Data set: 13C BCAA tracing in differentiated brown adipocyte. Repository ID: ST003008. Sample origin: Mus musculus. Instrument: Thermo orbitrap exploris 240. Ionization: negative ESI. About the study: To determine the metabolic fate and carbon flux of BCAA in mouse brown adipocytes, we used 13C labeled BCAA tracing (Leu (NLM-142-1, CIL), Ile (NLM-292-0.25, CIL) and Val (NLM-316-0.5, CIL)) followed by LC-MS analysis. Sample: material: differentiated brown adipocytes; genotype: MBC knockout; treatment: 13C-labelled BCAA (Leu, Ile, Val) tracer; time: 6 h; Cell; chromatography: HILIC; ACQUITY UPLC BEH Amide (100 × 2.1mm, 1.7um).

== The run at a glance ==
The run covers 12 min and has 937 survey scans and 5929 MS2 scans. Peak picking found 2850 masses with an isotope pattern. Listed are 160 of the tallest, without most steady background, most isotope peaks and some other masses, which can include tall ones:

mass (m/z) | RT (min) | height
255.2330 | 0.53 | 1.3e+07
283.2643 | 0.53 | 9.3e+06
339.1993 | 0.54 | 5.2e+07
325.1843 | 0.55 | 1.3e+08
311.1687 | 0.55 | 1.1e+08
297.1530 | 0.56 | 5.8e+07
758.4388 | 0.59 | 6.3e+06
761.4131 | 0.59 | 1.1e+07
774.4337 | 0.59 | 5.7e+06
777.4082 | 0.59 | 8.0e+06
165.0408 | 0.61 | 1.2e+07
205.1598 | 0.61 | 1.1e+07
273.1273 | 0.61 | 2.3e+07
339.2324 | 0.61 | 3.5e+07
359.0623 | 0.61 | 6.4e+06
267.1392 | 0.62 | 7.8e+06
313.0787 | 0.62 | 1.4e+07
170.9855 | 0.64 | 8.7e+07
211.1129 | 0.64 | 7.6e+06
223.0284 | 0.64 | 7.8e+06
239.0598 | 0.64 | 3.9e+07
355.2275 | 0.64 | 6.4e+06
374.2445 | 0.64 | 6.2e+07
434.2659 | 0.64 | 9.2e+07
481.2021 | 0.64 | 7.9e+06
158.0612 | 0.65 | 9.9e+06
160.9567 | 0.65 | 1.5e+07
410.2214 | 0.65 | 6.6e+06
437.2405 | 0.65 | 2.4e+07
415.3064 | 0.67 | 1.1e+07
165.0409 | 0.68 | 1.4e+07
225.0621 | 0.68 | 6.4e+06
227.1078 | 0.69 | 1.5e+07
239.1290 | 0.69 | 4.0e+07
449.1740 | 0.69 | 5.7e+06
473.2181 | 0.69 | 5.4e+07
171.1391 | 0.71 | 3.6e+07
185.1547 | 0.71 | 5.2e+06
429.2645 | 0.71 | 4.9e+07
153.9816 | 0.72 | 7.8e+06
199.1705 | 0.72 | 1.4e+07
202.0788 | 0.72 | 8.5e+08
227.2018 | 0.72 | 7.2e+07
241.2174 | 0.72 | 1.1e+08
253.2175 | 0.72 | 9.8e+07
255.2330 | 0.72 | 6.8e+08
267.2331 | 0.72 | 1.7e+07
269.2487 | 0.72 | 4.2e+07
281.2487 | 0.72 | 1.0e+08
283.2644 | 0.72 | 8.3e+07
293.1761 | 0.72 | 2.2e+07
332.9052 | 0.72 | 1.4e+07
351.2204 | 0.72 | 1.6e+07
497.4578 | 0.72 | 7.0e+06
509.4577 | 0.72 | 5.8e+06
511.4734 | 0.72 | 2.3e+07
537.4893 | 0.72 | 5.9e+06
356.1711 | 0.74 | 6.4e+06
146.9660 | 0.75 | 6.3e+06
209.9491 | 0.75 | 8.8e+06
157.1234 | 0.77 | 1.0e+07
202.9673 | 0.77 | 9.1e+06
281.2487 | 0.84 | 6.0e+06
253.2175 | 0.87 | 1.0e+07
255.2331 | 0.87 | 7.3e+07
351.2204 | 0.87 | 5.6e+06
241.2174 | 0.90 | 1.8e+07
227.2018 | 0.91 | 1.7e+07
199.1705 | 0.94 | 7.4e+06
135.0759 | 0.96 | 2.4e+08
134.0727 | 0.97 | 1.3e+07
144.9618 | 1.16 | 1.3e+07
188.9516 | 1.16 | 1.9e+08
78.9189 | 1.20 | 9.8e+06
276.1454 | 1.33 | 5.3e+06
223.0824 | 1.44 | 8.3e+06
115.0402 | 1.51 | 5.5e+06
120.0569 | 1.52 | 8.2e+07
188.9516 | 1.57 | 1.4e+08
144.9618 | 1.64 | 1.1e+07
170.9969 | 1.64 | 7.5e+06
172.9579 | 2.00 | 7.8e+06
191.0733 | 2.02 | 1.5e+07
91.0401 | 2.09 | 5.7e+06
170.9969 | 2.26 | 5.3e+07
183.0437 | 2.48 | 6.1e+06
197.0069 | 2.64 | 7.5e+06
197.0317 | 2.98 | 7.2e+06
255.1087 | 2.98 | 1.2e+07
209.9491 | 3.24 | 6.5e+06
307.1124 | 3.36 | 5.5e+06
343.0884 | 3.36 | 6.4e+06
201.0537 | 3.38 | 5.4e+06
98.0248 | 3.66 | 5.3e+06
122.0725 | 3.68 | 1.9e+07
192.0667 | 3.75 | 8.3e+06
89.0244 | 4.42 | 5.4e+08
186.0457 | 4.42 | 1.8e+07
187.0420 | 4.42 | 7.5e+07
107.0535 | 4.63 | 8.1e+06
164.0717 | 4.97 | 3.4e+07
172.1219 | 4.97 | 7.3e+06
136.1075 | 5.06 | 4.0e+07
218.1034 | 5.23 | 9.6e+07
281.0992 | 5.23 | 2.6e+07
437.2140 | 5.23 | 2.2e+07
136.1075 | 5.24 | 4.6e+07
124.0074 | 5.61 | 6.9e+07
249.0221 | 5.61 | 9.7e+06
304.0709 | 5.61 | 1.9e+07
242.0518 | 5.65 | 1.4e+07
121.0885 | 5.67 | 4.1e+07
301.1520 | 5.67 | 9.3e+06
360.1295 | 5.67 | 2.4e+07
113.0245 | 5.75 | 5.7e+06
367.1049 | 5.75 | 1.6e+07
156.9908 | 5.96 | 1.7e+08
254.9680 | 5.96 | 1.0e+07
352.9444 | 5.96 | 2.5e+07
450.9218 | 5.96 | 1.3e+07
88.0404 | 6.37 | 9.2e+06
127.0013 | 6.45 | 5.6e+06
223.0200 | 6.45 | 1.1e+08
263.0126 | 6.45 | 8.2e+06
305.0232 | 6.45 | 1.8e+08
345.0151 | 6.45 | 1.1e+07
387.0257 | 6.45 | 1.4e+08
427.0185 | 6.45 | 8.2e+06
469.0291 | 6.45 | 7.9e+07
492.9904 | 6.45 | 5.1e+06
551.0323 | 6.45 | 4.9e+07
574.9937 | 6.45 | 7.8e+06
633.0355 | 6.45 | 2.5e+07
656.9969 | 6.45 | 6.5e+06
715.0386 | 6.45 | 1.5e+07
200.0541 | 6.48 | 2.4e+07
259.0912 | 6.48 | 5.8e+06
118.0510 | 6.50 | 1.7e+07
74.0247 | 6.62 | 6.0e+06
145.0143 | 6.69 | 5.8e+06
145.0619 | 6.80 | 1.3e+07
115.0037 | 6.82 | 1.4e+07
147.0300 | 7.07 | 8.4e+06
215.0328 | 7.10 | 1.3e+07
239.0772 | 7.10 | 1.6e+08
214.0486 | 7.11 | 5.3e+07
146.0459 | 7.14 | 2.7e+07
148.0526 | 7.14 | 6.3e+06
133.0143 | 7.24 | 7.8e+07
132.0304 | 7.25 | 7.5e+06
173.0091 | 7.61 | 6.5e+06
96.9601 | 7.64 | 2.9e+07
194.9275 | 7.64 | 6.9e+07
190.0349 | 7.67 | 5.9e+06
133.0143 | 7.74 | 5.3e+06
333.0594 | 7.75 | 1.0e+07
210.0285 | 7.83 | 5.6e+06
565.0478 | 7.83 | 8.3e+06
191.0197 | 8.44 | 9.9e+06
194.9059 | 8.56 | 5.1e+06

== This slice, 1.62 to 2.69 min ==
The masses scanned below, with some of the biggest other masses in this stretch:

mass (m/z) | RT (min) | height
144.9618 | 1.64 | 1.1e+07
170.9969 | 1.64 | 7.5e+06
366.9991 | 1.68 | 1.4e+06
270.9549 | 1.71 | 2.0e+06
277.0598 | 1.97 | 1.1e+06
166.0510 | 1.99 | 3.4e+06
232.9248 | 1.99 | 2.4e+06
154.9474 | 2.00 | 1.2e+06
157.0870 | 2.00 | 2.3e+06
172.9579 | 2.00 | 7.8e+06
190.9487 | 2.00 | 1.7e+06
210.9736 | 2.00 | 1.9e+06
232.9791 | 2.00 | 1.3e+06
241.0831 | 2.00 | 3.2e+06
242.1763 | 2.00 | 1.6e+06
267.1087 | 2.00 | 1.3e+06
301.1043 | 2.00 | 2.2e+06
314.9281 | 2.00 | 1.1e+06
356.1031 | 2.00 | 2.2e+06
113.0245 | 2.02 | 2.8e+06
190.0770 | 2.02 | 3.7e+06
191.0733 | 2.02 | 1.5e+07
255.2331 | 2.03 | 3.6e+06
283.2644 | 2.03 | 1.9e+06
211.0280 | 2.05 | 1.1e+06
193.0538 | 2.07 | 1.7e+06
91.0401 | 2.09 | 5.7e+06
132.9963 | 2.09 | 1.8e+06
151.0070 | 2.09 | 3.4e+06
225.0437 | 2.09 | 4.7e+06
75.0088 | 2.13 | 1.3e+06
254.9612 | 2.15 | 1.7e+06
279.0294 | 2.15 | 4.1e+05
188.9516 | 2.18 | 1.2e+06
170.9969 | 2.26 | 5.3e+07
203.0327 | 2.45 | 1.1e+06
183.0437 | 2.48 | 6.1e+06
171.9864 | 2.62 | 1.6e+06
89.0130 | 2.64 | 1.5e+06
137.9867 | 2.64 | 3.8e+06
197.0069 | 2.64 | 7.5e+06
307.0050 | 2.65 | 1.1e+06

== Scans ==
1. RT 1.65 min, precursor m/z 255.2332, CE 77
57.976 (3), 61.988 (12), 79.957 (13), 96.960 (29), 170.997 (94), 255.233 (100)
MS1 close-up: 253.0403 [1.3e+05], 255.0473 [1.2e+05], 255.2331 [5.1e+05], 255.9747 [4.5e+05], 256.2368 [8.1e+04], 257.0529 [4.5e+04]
Ion formula probably C16H31O2-. Some main peaks are unassigned, so the spectrum may be mixed. The spectrum may be mixed.

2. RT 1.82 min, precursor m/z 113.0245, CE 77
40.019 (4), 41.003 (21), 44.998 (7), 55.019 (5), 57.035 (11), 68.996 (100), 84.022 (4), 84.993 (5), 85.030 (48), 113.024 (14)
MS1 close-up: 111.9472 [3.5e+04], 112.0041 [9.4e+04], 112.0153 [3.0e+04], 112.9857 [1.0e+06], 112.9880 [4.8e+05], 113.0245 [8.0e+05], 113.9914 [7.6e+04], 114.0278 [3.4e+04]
Ion C5H5O3-, likely [M-H]- of C5H6O3; structure open. Some main peaks are unassigned, so the spectrum may be mixed. The spectrum may be mixed.

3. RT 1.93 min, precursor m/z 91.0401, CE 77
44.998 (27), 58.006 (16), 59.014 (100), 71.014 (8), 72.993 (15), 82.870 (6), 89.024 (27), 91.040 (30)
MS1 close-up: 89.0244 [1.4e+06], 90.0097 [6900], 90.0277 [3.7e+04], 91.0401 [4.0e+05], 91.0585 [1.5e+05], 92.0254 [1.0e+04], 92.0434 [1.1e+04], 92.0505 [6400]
Composition C3H7O3-; not identified further. Likely class: Organooxygen compounds.
Fragment ions: 44.998 CHO2- (loss of C2H6O); 59.014 C2H3O2- (loss of CH4O); 91.040 precursor

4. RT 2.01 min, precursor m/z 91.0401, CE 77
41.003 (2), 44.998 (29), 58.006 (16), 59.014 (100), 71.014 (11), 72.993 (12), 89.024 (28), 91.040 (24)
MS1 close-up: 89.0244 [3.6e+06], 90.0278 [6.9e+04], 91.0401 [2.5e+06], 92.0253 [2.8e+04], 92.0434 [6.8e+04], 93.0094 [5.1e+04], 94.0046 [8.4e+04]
Composition C3H7O3-; not identified further. Likely class: Organooxygen compounds.
Fragment ions: 44.998 CHO2- (loss of C2H6O); 59.014 C2H3O2- (loss of CH4O); 91.040 precursor

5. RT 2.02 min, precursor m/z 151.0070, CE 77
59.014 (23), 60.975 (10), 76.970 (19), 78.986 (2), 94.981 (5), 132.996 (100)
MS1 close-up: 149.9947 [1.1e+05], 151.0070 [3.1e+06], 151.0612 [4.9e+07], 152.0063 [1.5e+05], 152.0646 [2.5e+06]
Composition C4H7O4S-; not identified further.
Fragment ions: 59.014 C2H3O2- (loss of C2H4O2S); 60.975 CHOS- (loss of C3H6O3); 76.970 CHO2S- (loss of C3H6O2); 94.981 CH3O3S- (loss of C3H4O); 132.996 C4H5O3S- (loss of H2O)

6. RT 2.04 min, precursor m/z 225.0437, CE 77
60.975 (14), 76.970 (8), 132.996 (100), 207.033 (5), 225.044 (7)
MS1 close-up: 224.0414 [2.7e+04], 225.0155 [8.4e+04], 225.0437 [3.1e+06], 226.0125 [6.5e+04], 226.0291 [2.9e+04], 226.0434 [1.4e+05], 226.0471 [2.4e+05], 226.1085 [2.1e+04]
Ion C7H13O6S-, likely [M-H]- of C7H14O6S; structure open.
Fragment ions: 60.975 CHOS-; 76.970 CHO2S-; 132.996 C4H5O3S- (loss of C3H8O3); 207.033 C7H11O5S- (loss of H2O); 225.044 precursor

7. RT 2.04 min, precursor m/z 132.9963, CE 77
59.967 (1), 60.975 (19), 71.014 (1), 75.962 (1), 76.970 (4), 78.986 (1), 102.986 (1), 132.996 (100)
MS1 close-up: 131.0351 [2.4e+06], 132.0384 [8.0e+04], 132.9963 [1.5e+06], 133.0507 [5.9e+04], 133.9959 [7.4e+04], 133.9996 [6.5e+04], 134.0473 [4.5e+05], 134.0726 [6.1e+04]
Appears at about the same time as scan 6, whose fragments include this mass, so it may be a piece broken off in the ion source. Without that clue: Ion formula probably C4H5O3S-.
Fragment ions: 60.975 CHOS- (loss of C3H4O2); 71.014 C3H3O2- (loss of CH2OS); 76.970 CHO2S- (loss of C3H4O); 78.986 CH3O2S- (loss of C3H2O); 102.986 C3H3O2S- (loss of CH2O); 132.996 precursor

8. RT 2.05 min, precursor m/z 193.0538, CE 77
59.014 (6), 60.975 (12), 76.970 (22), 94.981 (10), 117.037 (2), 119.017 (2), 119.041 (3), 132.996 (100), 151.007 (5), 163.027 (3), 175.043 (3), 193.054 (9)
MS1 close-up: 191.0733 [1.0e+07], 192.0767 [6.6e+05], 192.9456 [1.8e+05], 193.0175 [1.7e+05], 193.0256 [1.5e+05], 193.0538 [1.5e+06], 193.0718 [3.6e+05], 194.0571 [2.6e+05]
C7H13O4S- fits the precursor's mass; [M-H]- of C7H14O4S. Structure not assigned.
Fragment ions: 59.014 C2H3O2-; 60.975 CHOS-; 76.970 CHO2S-; 94.981 CH3O3S- (loss of C6H10O); 132.996 C4H5O3S- (loss of C3H8O); 151.007 C4H7O4S- (loss of C3H6); 193.054 precursor

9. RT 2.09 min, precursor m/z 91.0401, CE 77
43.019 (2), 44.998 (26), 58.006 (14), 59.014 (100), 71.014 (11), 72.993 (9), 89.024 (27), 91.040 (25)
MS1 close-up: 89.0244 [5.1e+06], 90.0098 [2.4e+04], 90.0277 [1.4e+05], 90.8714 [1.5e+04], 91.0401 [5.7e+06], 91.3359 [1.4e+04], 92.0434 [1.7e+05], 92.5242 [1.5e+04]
Composition C3H7O3-; not identified further. Likely class: Organooxygen compounds.
Fragment ions: 44.998 CHO2- (loss of C2H6O); 59.014 C2H3O2- (loss of CH4O); 91.040 precursor

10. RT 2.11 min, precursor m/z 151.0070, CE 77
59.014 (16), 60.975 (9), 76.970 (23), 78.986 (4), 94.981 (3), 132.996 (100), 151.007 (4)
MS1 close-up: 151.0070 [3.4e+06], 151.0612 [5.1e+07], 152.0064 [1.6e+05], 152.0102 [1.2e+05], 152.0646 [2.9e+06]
Composition C4H7O4S-; not identified further.
Fragment ions: 59.014 C2H3O2- (loss of C2H4O2S); 60.975 CHOS- (loss of C3H6O3); 76.970 CHO2S- (loss of C3H6O2); 132.996 C4H5O3S- (loss of H2O); 151.007 precursor

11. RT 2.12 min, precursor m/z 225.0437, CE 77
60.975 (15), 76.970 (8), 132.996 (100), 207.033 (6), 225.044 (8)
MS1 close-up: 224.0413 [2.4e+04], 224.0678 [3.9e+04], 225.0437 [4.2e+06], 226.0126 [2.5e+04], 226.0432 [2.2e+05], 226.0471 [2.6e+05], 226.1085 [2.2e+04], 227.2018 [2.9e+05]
Ion C7H13O6S-, likely [M-H]- of C7H14O6S; structure open.
Fragment ions: 60.975 CHOS-; 76.970 CHO2S-; 132.996 C4H5O3S- (loss of C3H8O3); 207.033 C7H11O5S- (loss of H2O); 225.044 precursor

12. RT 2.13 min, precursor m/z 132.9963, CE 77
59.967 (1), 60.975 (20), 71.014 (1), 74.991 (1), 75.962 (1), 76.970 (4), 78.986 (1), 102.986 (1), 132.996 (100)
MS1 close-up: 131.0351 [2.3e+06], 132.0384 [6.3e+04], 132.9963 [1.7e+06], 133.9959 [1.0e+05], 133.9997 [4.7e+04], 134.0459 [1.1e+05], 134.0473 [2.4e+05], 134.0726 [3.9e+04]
Comes out with scan 6, which has this ion among its fragments, so it may be a piece broken off in the ion source. From this scan alone: Ion formula probably C4H5O3S-.
Fragment ions: 60.975 CHOS- (loss of C3H4O2); 71.014 C3H3O2- (loss of CH2OS); 76.970 CHO2S- (loss of C3H4O); 78.986 CH3O2S- (loss of C3H2O); 102.986 C3H3O2S- (loss of CH2O); 132.996 precursor

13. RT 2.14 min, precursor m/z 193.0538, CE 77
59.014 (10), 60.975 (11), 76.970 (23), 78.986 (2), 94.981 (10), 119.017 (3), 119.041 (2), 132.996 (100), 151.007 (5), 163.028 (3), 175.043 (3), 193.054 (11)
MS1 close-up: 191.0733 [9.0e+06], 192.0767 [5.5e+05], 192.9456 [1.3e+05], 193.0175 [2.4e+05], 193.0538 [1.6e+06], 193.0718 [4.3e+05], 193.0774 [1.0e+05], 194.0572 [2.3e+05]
Best formula C7H14O4S as [M-H]-; not identified further.
Fragment ions: 59.014 C2H3O2-; 60.975 CHOS-; 76.970 CHO2S-; 94.981 CH3O3S- (loss of C6H10O); 132.996 C4H5O3S- (loss of C3H8O); 151.007 C4H7O4S- (loss of C3H6); 193.054 precursor

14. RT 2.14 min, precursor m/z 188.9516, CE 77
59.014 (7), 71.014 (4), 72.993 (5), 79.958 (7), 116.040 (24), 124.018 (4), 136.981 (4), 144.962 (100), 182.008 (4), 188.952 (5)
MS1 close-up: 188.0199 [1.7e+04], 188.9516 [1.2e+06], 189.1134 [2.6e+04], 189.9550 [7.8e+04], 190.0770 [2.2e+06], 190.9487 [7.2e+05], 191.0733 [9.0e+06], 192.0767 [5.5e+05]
Ion C7H3Cl2O2-, likely [M-H]- of C7H4Cl2O2; structure open. Likely class: Benzene and substituted derivatives.
Candidates for C7H4Cl2O2 [M-H]-, with the chance of each: 2,4-Dichlorobenzoic acid, O=C(O)c1ccc(Cl)cc1Cl (35%); 2,6-dichlorobenzoic acid, O=C(O)c1c(Cl)cccc1Cl (11%); 2,5-dichlorobenzoic acid, O=C(O)c1cc(Cl)ccc1Cl (5%); 3,4-dichlorobenzoic acid, O=C(O)c1ccc(Cl)c(Cl)c1 (4%); 2,3-dichlorobenzoic acid, O=C(O)c1cccc(Cl)c1Cl (4%); something else (41%)
Fragment ions: 71.014 C3H3O2-; 144.962 C6H3Cl2- (loss of CO2); 188.952 precursor

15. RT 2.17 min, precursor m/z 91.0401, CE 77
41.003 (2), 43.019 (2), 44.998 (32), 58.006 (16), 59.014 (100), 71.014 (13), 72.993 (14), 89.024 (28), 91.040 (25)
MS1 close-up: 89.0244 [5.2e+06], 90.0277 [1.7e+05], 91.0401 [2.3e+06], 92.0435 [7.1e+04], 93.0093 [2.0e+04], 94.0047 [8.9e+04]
Composition C3H7O3-; not identified further. Likely class: Organooxygen compounds.
Fragment ions: 44.998 CHO2- (loss of C2H6O); 59.014 C2H3O2- (loss of CH4O); 91.040 precursor

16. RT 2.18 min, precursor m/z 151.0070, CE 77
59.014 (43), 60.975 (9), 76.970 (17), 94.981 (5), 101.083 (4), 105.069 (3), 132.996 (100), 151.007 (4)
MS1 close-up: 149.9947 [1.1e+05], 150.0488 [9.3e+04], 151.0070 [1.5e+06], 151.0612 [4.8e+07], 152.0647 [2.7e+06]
Composition C4H7O4S-; not identified further.
Fragment ions: 59.014 C2H3O2- (loss of C2H4O2S); 60.975 CHOS- (loss of C3H6O3); 76.970 CHO2S- (loss of C3H6O2); 94.981 CH3O3S- (loss of C3H4O); 132.996 C4H5O3S- (loss of H2O); 151.007 precursor

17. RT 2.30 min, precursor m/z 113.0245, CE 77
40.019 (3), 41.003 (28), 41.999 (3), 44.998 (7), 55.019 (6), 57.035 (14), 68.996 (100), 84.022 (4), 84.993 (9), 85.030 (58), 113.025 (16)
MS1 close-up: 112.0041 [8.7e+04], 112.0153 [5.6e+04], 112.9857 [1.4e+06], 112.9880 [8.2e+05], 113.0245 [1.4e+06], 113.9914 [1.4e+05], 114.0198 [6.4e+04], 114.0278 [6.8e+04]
Ion C5H5O3-, likely [M-H]- of C5H6O3; structure open. The spectrum may be mixed.

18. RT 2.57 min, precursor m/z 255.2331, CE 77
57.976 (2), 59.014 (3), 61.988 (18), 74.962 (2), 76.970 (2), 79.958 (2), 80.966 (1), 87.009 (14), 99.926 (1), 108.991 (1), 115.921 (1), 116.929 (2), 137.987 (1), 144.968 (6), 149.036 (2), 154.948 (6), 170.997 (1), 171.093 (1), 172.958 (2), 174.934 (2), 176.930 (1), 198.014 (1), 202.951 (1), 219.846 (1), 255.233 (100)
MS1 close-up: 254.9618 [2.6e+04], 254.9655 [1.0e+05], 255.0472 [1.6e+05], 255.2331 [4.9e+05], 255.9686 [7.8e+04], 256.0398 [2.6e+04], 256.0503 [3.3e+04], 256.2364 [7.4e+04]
Composition C16H31O2-; not identified further.

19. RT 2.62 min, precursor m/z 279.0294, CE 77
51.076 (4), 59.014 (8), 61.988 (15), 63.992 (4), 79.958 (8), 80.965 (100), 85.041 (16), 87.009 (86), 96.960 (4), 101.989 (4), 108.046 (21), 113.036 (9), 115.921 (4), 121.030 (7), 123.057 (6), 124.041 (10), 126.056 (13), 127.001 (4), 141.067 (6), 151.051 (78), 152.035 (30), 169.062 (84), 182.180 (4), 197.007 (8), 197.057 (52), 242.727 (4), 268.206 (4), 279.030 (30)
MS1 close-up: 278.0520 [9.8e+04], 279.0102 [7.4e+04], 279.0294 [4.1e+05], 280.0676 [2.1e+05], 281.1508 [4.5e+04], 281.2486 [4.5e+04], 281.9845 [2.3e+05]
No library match. Tentative formulas, best first: C8H11N2O7S-, score 0.81. If C8H11N2O7S-: fragment formulas: 197.057 C8H9N2O4-, 169.062 C7H9N2O3-, 152.035 C7H6NO3-, 151.051 C7H7N2O2-, 141.067 C6H9N2O2-, 126.056 C6H8NO2-, 124.041 C6H6NO2-, 123.057 C6H7N2O-, 121.030 C7H5O2-, 113.036 C4H5N2O2-, 108.046 C6H6NO-, 96.960 HO4S-, 87.009 C3H3O3-, 85.041 C3H5N2O-, 80.965 HO3S-, 59.014 C2H3O2-.

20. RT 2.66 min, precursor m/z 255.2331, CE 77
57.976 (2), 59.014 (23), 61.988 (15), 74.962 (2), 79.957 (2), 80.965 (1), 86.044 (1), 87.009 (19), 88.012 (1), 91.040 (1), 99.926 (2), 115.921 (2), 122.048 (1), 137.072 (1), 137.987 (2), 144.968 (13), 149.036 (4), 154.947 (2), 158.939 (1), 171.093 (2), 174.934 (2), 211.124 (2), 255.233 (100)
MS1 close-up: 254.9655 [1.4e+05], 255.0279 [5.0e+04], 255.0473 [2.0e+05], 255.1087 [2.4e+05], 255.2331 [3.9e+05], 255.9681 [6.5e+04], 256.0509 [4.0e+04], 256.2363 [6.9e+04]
Composition C16H31O2-; not identified further. The spectrum may be mixed.

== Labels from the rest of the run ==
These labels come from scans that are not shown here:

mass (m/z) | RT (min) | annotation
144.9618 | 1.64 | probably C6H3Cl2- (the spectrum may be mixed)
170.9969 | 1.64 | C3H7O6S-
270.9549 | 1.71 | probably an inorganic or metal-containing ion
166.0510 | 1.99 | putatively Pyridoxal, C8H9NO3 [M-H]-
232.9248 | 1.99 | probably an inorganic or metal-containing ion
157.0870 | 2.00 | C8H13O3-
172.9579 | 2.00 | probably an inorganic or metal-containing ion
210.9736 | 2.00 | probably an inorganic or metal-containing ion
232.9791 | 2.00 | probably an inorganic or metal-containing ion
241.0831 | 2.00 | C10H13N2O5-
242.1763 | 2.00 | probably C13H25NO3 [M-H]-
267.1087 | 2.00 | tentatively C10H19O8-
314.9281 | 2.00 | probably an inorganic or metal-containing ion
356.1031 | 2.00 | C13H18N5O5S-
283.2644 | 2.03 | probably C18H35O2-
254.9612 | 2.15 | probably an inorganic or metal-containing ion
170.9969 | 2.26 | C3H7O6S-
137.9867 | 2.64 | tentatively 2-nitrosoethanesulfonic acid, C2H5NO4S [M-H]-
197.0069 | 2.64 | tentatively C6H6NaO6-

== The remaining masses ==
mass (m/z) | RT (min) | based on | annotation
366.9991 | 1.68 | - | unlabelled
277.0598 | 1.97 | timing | probably [M+Cl]- of the molecule that gives 241.0831 (C10H14N2O5)
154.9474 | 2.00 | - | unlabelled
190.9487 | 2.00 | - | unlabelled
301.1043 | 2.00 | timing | probably [M+CH3COO]- of the molecule that gives 241.0831 (C10H14N2O5)
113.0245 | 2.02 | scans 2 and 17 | probably C5H6O3 [M-H]- (the spectrum may be mixed)
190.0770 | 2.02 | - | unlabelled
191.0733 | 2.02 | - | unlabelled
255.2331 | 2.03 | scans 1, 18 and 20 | tentatively C16H31O2- (the spectrum may be mixed)
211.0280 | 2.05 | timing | probably [M+CH3COO]- of the molecule that gives 151.0070 (C4H8O4S)
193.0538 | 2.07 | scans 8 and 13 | probably C7H14O4S [M-H]-
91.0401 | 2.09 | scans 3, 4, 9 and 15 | C3H7O3-
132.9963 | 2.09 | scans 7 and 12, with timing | probably [M-H-H2O]- of the molecule that gives 151.0070 (C4H8O4S)
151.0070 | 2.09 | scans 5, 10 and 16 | C4H7O4S-, which with 211.0280 and 132.9963 fits [M-H]- of C4H8O4S
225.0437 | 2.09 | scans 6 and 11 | probably C7H14O6S [M-H]-
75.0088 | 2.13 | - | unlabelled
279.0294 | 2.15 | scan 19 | unlabelled
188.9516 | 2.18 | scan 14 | probably C7H4Cl2O2 [M-H]-
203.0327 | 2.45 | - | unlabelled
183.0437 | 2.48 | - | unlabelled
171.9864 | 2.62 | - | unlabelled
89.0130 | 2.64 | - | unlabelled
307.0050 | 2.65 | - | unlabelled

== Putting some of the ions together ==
- At 2.00 min, 3 masses probably come from one molecule, C10H14N2O5: 241.0831 [M-H]-, 301.1043 [M+CH3COO]- and 277.0598 [M+Cl]-.
- At 2.09 min, 3 masses probably come from one molecule, C4H8O4S: 151.0070 [M-H]-, 211.0280 [M+CH3COO]- and 132.9963 [M-H-H2O]-.